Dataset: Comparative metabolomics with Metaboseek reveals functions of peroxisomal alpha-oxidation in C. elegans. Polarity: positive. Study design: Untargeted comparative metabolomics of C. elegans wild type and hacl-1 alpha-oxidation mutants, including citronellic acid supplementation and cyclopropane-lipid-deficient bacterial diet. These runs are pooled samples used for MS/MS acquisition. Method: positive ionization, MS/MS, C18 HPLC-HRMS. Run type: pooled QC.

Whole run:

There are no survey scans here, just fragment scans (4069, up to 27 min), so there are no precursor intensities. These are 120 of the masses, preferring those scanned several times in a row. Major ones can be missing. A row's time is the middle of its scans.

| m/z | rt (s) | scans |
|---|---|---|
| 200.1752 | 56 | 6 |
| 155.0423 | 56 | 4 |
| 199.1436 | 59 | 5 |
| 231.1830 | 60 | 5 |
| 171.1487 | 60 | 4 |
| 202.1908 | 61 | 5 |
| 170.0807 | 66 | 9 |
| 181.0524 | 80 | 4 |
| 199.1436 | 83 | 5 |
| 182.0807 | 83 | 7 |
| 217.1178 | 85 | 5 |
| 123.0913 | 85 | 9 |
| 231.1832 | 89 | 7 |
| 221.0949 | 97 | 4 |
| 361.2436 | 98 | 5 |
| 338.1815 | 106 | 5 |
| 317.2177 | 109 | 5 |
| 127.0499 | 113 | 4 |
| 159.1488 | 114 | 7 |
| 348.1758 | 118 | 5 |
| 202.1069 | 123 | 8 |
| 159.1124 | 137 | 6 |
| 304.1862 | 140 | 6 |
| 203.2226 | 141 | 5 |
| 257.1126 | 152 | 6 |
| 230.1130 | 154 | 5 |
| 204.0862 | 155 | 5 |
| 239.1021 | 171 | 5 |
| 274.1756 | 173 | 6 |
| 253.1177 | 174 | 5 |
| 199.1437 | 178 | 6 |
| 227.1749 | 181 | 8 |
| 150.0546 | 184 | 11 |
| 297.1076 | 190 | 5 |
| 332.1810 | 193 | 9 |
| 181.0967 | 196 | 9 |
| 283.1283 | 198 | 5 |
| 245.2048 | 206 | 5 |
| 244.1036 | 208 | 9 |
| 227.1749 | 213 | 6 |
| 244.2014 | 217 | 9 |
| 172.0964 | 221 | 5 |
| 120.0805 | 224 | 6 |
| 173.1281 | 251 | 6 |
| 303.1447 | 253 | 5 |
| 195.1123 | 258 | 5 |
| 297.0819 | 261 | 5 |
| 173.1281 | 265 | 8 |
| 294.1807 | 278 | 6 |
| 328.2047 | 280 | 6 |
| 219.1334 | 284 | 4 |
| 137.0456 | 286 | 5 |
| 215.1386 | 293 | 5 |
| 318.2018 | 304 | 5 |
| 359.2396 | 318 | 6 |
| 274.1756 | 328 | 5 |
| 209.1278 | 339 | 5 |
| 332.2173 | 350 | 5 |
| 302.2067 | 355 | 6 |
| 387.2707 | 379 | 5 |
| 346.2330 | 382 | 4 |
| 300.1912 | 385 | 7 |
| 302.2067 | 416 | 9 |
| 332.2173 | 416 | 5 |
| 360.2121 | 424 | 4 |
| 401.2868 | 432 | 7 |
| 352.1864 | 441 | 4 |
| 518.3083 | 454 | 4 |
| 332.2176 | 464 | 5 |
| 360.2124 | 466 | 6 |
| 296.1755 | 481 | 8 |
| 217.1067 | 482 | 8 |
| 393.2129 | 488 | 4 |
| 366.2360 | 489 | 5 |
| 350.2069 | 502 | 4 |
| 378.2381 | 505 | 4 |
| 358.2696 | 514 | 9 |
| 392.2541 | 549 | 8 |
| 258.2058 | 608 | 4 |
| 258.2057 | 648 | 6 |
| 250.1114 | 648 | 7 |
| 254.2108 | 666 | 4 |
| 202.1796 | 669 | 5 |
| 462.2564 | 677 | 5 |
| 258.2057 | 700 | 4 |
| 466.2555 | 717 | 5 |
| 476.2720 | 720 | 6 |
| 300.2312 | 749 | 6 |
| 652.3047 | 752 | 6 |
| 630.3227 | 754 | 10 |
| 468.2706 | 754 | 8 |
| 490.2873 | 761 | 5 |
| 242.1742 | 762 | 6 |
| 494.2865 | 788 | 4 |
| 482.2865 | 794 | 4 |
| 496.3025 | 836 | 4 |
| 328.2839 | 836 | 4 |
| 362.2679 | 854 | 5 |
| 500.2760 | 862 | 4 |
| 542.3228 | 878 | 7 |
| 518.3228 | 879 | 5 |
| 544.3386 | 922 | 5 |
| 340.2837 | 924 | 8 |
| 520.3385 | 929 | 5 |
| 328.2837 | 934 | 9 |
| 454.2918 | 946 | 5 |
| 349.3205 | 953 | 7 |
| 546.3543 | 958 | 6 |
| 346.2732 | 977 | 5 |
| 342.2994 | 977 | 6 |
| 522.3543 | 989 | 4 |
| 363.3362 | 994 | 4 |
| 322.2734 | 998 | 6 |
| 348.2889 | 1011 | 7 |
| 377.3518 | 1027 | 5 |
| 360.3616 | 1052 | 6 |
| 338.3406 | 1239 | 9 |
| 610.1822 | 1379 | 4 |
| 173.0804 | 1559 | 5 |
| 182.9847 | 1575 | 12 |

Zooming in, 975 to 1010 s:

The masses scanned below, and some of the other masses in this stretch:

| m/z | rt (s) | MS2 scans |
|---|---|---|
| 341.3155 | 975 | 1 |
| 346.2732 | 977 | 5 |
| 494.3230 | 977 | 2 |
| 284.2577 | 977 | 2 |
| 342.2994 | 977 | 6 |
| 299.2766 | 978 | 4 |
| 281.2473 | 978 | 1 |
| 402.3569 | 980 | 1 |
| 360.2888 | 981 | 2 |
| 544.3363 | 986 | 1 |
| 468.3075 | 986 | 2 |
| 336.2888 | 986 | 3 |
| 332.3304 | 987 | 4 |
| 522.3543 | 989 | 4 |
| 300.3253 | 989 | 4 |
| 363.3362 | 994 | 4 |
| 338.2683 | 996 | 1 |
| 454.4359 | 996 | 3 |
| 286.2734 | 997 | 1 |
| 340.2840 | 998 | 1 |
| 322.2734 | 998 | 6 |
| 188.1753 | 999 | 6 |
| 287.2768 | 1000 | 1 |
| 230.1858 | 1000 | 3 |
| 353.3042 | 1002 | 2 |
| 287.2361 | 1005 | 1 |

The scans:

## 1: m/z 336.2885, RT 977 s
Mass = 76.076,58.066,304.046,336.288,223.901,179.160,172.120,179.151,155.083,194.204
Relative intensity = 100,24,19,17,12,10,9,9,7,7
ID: Tentative composition C21H38NO2+. Confidence 0.70.
Peaks: 58.066 C3H8N+ | 76.076 C3H10NO+ | 336.288 C21H38NO2+ precursor

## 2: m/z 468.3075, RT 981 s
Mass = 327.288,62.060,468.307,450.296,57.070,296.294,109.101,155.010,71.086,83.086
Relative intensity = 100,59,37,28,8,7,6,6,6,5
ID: [M+H]+ of LPE 17:0, C22H46NO7P (rule-based lipid annotation).
Peaks: 57.070 C4H9+ | 62.060 C2H8NO+ | 71.086 C5H11+ | 83.086 C6H11+ | 109.101 C8H13+ | 155.010 C3H8O5P+ | 296.294 C19H38NO+ | 327.288 C20H39O3+ | 450.296 C22H45NO6P+ loss of H2O | 468.307 C22H47NO7P+ precursor

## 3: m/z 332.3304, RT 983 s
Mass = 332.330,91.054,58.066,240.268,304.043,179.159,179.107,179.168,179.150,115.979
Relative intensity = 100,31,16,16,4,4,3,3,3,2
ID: Tentatively Benzyl-dimethyl-tetradecylammonium, CCCCCCCCCCCCCC[N+](C)(C)Cc1ccccc1 or a related isomer (C23H42N, [M]+). This spectrum alone may not be enough to confirm it. Confidence 0.66.
Peaks: 58.066 C3H8N+ | 91.054 C7H7+ | 240.268 C16H34N+ loss of C7H8 | 332.330 C23H42N+ precursor

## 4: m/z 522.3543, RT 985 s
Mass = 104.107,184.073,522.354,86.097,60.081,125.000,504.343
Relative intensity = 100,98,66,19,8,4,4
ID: Fragments are those of a lysophosphatidylcholine. Mass fits LPC 18:1, C26H52NO7P, as [M+H]+. The chain is known only by its carbons and double bonds.
Peaks: 60.081 C3H10N+ | 86.097 C5H12N+ | 104.107 C5H14NO+ | 125.000 C2H6O4P+ | 184.073 C5H15NO4P+ | 504.343 C26H51NO6P+ loss of H2O | 522.354 C26H53NO7P+ precursor

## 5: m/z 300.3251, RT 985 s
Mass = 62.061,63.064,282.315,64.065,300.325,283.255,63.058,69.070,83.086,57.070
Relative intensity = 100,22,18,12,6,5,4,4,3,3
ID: Tentative composition C19H42NO+. Confidence 0.61.
Peaks: 62.061 C2H8NO+ | 282.315 C19H40N+ loss of H2O | 300.325 C19H42NO+ precursor

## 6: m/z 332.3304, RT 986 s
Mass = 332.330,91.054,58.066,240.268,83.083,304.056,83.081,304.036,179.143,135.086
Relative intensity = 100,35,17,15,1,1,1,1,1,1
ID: Benzyl-dimethyl-tetradecylammonium, CCCCCCCCCCCCCC[N+](C)(C)Cc1ccccc1 or a close isomer (C23H42N, [M]+). Confidence 0.95. Likely class: Benzene and substituted derivatives.
Peaks: 58.066 C3H8N+ | 91.054 C7H7+ | 240.268 C16H34N+ loss of C7H8 | 332.330 C23H42N+ precursor

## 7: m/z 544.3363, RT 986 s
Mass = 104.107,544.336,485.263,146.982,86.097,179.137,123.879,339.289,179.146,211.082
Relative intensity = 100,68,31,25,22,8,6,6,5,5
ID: Elutes with scan 4, and together they fit one molecule, C26H52NO7P, as [M+H]+ there and [M+Na]+ here. The ion is then C26H52NNaO7P+.
Peaks: 86.097 C5H12N+ | 104.107 C5H14NO+ | 146.982 C2H5NaO4P+ | 339.289 C21H39O3+ | 485.263 C23H43NaO7P+ loss of C3H9N | 544.336 C26H52NNaO7P+ precursor

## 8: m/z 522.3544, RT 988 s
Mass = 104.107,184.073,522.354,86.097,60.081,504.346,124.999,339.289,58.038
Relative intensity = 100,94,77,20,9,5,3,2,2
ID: Level 3: LPC 18:1 | C26H52NO7P | [M+H]+. The chain is known only by its carbons and double bonds.
Peaks: 60.081 C3H10N+ | 86.097 C5H12N+ | 104.107 C5H14NO+ | 184.073 C5H15NO4P+ | 522.354 C26H53NO7P+ precursor

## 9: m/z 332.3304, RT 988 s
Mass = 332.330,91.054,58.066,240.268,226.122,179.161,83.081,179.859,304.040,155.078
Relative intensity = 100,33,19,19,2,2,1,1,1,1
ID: Benzyl-dimethyl-tetradecylammonium, CCCCCCCCCCCCCC[N+](C)(C)Cc1ccccc1 or a close isomer (C23H42N, [M]+). Confidence 0.95. Likely class: Benzene and substituted derivatives.
Peaks: 58.066 C3H8N+ | 91.054 C7H7+ | 240.268 C16H34N+ loss of C7H8 | 332.330 C23H42N+ precursor

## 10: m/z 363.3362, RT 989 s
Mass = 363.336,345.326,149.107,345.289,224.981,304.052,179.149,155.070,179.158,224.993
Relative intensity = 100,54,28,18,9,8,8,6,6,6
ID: Tentative composition C23H43N2O+. This scan alone may not settle the call. Confidence 0.78.
Peaks: 149.107 C9H13N2+ | 345.326 C23H41N2+ loss of H2O | 363.336 C23H43N2O+ precursor

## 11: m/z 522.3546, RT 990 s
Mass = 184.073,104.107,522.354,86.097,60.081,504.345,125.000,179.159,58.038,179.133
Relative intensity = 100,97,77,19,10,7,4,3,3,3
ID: Level 3: LPC 18:1 | C26H52NO7P | [M+H]+.
Peaks: 60.081 C3H10N+ | 86.097 C5H12N+ | 104.107 C5H14NO+ | 125.000 C2H6O4P+ | 184.073 C5H15NO4P+ | 504.345 C26H51NO6P+ loss of H2O | 522.354 C26H53NO7P+ precursor

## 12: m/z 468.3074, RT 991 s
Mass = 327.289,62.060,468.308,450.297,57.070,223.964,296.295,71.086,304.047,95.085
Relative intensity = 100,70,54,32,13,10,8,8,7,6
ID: Lipid: LPE 17:0 (C22H46NO7P, [M+H]+).
Peaks: 57.070 C4H9+ | 62.060 C2H8NO+ | 71.086 C5H11+ | 95.085 C7H11+ | 327.289 C20H39O3+ | 450.297 C22H45NO6P+ loss of H2O | 468.308 C22H47NO7P+ precursor

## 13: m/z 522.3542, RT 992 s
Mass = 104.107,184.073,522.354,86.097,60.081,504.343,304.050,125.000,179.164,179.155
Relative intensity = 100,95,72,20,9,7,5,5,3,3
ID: Lipid: LPC 18:1 (C26H52NO7P, [M+H]+). The chain is known only by its carbons and double bonds.
Peaks: 60.081 C3H10N+ | 86.097 C5H12N+ | 104.107 C5H14NO+ | 125.000 C2H6O4P+ | 184.073 C5H15NO4P+ | 504.343 C26H51NO6P+ loss of H2O | 522.354 C26H53NO7P+ precursor

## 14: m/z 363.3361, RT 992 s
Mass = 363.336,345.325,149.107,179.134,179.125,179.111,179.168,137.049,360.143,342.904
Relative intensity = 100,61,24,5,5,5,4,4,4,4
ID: Tentative composition C23H43N2O+. This scan alone may not settle the call. Confidence 0.78.
Peaks: 149.107 C9H13N2+ | 345.325 C23H41N2+ loss of H2O | 363.336 C23H43N2O+ precursor

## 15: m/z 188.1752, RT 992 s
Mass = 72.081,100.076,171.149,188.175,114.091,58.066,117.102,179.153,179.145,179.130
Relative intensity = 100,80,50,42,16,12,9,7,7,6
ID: [M+H]+ of C9H21N3O; best candidate, uncertain: N1-Acetylspermidine, CC(=O)NCCCNCCCCN. Confidence 0.52. Likely class: Carboximidic acids and derivatives.
Peaks: 58.066 C3H8N+ | 72.081 C4H10N+ | 100.076 C5H10NO+ loss of C4H12N2 | 114.091 C6H12NO+ loss of C3H10N2 | 117.102 C5H13N2O+ loss of C4H9N | 171.149 C9H19N2O+ loss of NH3 | 188.175 C9H22N3O+ precursor
Ranked candidates for C9H21N3O [M+H]+: 0.52 N1-Acetylspermidine, CC(=O)NCCCNCCCCN | 0.48 none of these

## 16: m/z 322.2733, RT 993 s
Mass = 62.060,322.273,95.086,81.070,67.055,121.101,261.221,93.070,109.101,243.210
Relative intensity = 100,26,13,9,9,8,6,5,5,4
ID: Tentatively the lipid NAE 18:3 (C20H35NO2, [M+H]+). Confidence 0.96.
Peaks: 62.060 C2H8NO+ | 67.055 C5H7+ | 81.070 C6H9+ | 93.070 C7H9+ | 95.086 C7H11+ | 109.101 C8H13+ | 121.101 C9H13+ | 243.210 C18H27+ | 261.221 C18H29O+ loss of C2H7NO | 322.273 C20H36NO2+ precursor

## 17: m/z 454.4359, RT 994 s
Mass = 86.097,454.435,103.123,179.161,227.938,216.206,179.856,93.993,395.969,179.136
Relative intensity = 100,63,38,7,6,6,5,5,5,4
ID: Ranked ion formulas (unconfirmed): C27H56N3O2+ 0.16. By mass alone: 103.123 C5H15N2+, 86.097 C5H12N+. Commonly read as 86.097 (leucine or isoleucine immonium), though other structures fit.

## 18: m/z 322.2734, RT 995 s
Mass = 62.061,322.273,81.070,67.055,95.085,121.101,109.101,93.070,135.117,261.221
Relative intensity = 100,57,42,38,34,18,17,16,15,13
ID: NAE 18:3, C20H35NO2, [M+H]+; N-acylethanolamine by its class-specific fragments.
Peaks: 62.061 C2H8NO+ | 67.055 C5H7+ | 81.070 C6H9+ | 93.070 C7H9+ | 95.085 C7H11+ | 109.101 C8H13+ | 121.101 C9H13+ | 135.117 C10H15+ | 261.221 C18H29O+ loss of C2H7NO | 322.273 C20H36NO2+ precursor

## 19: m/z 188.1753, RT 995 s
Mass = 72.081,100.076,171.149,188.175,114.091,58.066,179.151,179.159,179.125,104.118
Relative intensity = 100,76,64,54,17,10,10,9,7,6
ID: C9H21N3O, seen as [M+H]+. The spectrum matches N1-Acetylspermidine, CC(=O)NCCCNCCCCN (MSI level 2). Class: Organic acids and derivatives / Carboximidic acids and derivatives.
Peaks: 58.066 C3H8N+ | 72.081 C4H10N+ (piece *CCCCN) | 100.076 C5H10NO+ (piece *CCCNC(C)=O) | 114.091 C6H12NO+ loss of C3H10N2 | 171.149 C9H19N2O+ loss of NH3 | 188.175 C9H22N3O+ precursor

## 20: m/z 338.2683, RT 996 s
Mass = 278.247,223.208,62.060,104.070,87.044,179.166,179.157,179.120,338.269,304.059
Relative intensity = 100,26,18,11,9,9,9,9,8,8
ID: The ion is C20H36NO3+. Confidence 0.94.
Peaks: 62.060 C2H8NO+ | 87.044 C4H7O2+ | 104.070 C4H10NO2+ | 278.247 C18H32NO+ loss of C2H4O2 | 338.269 C20H36NO3+ precursor

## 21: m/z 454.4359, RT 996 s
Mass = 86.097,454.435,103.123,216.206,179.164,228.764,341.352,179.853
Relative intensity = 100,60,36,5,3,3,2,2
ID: Ranked ion formulas (unconfirmed): C27H56N3O2+ 0.35. By mass alone: 103.123 C5H15N2+, 86.097 C5H12N+. Commonly read as 86.097 (leucine or isoleucine immonium), though other structures fit.

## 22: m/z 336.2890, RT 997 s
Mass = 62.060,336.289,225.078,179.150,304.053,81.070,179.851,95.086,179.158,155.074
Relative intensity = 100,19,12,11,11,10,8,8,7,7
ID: [M+H]+ of NAE 19:3, C21H37NO2 (rule-based lipid annotation).
Peaks: 62.060 C2H8NO+ | 81.070 C6H9+ | 95.086 C7H11+ | 336.289 C21H38NO2+ precursor

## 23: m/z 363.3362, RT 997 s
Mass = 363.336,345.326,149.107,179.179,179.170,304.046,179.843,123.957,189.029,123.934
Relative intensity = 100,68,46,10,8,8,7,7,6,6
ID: Tentative composition C23H43N2O+. Confidence 0.79.
Peaks: 149.107 C9H13N2+ | 179.179 C13H23+ | 345.326 C23H41N2+ loss of H2O | 363.336 C23H43N2O+ precursor

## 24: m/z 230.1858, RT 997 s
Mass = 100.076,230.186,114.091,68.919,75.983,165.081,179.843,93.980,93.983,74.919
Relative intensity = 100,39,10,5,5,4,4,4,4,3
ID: C11H24N3O2+; most likely C11H23N3O2 as [M+H]+. No structure assigned. Confidence 0.74.
Peaks: 100.076 C5H10NO+ | 114.091 C6H12NO+ | 230.186 C11H24N3O2+ precursor

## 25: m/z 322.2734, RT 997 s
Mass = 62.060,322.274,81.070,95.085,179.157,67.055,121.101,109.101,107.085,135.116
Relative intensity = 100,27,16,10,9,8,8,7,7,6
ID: Level 3: NAE 18:3 | C20H35NO2 | [M+H]+. The chain is known only by its carbons and double bonds.
Peaks: 62.060 C2H8NO+ | 67.055 C5H7+ | 81.070 C6H9+ | 95.085 C7H11+ | 107.085 C8H11+ | 109.101 C8H13+ | 121.101 C9H13+ | 135.116 C10H15+ | 322.274 C20H36NO2+ precursor

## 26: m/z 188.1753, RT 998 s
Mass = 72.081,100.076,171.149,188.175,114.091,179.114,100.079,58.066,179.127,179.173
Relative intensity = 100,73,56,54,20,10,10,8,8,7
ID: [M+H]+ of C9H21N3O; probably N8-Acetylspermidine, CC(=O)NCCCCNCCCN or a near isomer. Confidence 0.70. Likely class: Carboximidic acids and derivatives.
Peaks: 58.066 C3H8N+ | 72.081 C4H10N+ | 100.076 C5H10NO+ loss of C4H12N2 | 114.091 C6H12NO+ loss of C3H10N2 | 171.149 C9H19N2O+ loss of NH3 | 188.175 C9H22N3O+ precursor

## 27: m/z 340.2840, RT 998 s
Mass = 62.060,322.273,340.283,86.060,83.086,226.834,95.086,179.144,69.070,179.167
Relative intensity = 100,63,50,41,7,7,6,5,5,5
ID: Probably NAE 18:2;O, C20H37NO3, as [M+H]+. Confidence 0.75.
Peaks: 62.060 C2H8NO+ | 69.070 C5H9+ | 83.086 C6H11+ | 86.060 C4H8NO+ | 95.086 C7H11+ | 322.273 C20H36NO2+ loss of H2O | 340.283 C20H38NO3+ precursor

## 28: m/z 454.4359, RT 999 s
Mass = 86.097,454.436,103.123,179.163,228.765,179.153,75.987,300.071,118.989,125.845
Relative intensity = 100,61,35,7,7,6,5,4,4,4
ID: Ranked ion formulas (unconfirmed): C27H56N3O2+ 0.19. By mass alone: 103.123 C5H15N2+, 86.097 C5H12N+. Commonly read as 86.097 (leucine or isoleucine immonium), though other structures fit.

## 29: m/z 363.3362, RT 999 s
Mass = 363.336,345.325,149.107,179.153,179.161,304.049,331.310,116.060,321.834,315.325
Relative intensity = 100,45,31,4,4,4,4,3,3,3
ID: Tentative composition C23H43N2O+. This scan alone may not settle the call. Confidence 0.78.
Peaks: 149.107 C9H13N2+ | 331.310 C22H39N2+ loss of CH4O | 345.325 C23H41N2+ loss of H2O | 363.336 C23H43N2O+ precursor

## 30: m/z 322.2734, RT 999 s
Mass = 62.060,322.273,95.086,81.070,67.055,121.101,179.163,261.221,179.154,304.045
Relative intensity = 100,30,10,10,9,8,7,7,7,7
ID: N-acylethanolamine; NAE 18:3; C20H35NO2; [M+H]+. The chain is known only by its carbons and double bonds.
Peaks: 62.060 C2H8NO+ | 67.055 C5H7+ | 81.070 C6H9+ | 95.086 C7H11+ | 121.101 C9H13+ | 261.221 C18H29O+ loss of C2H7NO | 322.273 C20H36NO2+ precursor

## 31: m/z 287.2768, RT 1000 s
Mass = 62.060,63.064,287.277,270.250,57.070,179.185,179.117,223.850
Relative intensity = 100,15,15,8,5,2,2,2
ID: Tentatively Pentadecanoyl Ethanolamide, CCCCCCCCCCCCCCC(=O)NCCO or a related isomer (C17H35NO2, [M+H]+). Confidence 0.52. Likely class: Organonitrogen compounds. The selected precursor is its M+1 isotope peak.

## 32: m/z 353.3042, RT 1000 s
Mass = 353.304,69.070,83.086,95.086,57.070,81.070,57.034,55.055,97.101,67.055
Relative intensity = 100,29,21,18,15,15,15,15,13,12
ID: The ion is C22H41O3+. Confidence 1.00. Likely class: Glycerolipids.
Peaks: 55.055 C4H7+ | 57.034 C3H5O+ | 57.070 C4H9+ | 67.055 C5H7+ | 69.070 C5H9+ | 81.070 C6H9+ | 83.086 C6H11+ | 95.086 C7H11+ | 97.101 C7H13+ | 353.304 C22H41O3+ precursor

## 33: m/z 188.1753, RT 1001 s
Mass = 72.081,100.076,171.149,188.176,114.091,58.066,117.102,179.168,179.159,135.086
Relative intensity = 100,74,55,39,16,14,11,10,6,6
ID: [M+H]+ of C9H21N3O; probably N8-Acetylspermidine, CC(=O)NCCCCNCCCN or a near isomer. Confidence 0.71. Likely class: Carboximidic acids and derivatives.
Peaks: 58.066 C3H8N+ | 72.081 C4H10N+ | 100.076 C5H10NO+ loss of C4H12N2 | 114.091 C6H12NO+ loss of C3H10N2 | 117.102 C5H13N2O+ loss of C4H9N | 171.149 C9H19N2O+ loss of NH3 | 188.176 C9H22N3O+ precursor

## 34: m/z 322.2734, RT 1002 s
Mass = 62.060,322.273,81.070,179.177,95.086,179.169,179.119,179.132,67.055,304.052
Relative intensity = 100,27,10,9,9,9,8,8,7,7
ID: [M+H]+ of NAE 18:3, C20H35NO2 (rule-based lipid annotation). The chain is known only by its carbons and double bonds.
Peaks: 62.060 C2H8NO+ | 67.055 C5H7+ | 81.070 C6H9+ | 95.086 C7H11+ | 322.273 C20H36NO2+ precursor

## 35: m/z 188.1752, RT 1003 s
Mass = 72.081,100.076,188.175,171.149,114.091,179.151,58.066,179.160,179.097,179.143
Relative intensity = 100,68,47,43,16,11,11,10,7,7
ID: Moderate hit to N1-Acetylspermidine, N(CCCNCCCCN)C(C)=O; C9H21N3O as [M+H]+. The formula is firmer than the structure. Belongs to Organic acids and derivatives / Carboximidic acids and derivatives.
Peaks: 58.066 C3H8N+ | 72.081 C4H10N+ | 100.076 C5H10NO+ loss of C4H12N2 | 114.091 C6H12NO+ loss of C3H10N2 | 171.149 C9H19N2O+ loss of NH3 | 188.175 C9H22N3O+ precursor

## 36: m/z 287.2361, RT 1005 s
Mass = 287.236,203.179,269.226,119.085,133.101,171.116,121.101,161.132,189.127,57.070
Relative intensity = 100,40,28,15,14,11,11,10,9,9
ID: Tentatively the lipid FA 20:4 (C20H32O2, [M+H-H2O]+). Confidence 0.53.
Peaks: 57.070 C4H9+ | 119.085 C9H11+ | 121.101 C9H13+ | 133.101 C10H13+ | 161.132 C12H17+ | 171.116 C13H15+ | 189.127 C13H17O+ loss of C7H14 | 203.179 C15H23+ loss of C5H8O | 269.226 C20H29+ loss of H2O | 287.236 C20H31O+ precursor

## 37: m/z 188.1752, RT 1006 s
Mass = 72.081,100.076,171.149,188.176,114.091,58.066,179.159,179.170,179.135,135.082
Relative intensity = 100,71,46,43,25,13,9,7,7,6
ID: [M+H]+ of C9H21N3O; probably N8-Acetylspermidine, CC(=O)NCCCCNCCCN or a near isomer. Confidence 0.71. Likely class: Carboximidic acids and derivatives.
Peaks: 58.066 C3H8N+ | 72.081 C4H10N+ | 100.076 C5H10NO+ loss of C4H12N2 | 114.091 C6H12NO+ loss of C3H10N2 | 171.149 C9H19N2O+ loss of NH3 | 188.176 C9H22N3O+ precursor

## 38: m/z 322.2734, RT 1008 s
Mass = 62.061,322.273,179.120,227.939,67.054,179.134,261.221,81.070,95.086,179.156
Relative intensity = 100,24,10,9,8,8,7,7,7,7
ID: NAE 18:3, C20H35NO2, [M+H]+; N-acylethanolamine by its class-specific fragments. Double-bond position and branching are not determined.
Peaks: 62.061 C2H8NO+ | 67.054 C5H7+ | 81.070 C6H9+ | 95.086 C7H11+ | 261.221 C18H29O+ loss of C2H7NO | 322.273 C20H36NO2+ precursor

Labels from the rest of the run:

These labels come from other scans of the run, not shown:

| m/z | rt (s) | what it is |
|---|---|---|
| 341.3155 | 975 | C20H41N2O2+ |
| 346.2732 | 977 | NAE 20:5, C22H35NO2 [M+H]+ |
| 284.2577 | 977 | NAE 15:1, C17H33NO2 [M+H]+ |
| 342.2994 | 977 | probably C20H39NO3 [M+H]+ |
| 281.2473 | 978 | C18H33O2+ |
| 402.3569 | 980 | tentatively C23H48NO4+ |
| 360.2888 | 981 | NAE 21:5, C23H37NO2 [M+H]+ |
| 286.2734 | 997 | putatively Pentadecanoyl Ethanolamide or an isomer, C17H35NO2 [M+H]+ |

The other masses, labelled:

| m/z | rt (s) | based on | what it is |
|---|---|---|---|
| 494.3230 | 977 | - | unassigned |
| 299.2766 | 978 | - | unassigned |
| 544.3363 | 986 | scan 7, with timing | probably [M+Na]+ of the molecule that gives 522.3543 (LPC 18:1) |
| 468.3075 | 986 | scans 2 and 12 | LPE 17:0, C22H46NO7P [M+H]+ |
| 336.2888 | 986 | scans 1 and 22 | NAE 19:3, C21H37NO2 [M+H]+ |
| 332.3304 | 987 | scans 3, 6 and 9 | Benzyl-dimethyl-tetradecylammonium or an isomer, C23H42N [M]+, usually a lab contaminant |
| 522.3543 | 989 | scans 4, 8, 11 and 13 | LPC 18:1, C26H52NO7P [M+H]+ |
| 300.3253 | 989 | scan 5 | tentatively C19H42NO+ |
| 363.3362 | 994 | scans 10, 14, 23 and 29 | tentatively C23H43N2O+ |
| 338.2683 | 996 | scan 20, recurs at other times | C20H36NO3+ (perhaps background, or a peak's tail) |
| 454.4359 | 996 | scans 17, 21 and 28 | unassigned |
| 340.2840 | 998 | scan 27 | likely NAE 18:2;O, C20H37NO3 [M+H]+ |
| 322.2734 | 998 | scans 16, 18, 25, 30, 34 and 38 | NAE 18:3, C20H35NO2 [M+H]+ |
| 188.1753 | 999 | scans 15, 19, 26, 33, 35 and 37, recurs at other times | putatively N1-Acetylspermidine, C9H21N3O [M+H]+ (perhaps background, or a peak's tail) |
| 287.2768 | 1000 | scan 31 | perhaps an isotope peak of C17H36NO2+ |
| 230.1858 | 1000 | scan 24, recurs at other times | probably C11H23N3O2 [M+H]+ (perhaps background, or a peak's tail) |
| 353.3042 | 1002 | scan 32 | C22H41O3+ |
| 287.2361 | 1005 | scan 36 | tentatively FA 20:4, C20H32O2 [M+H-H2O]+ |

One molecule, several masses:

- At 989 s, 2 masses probably come from one molecule, LPC 18:1 (C26H52NO7P): 522.3543 [M+H]+ and 544.3363 [M+Na]+.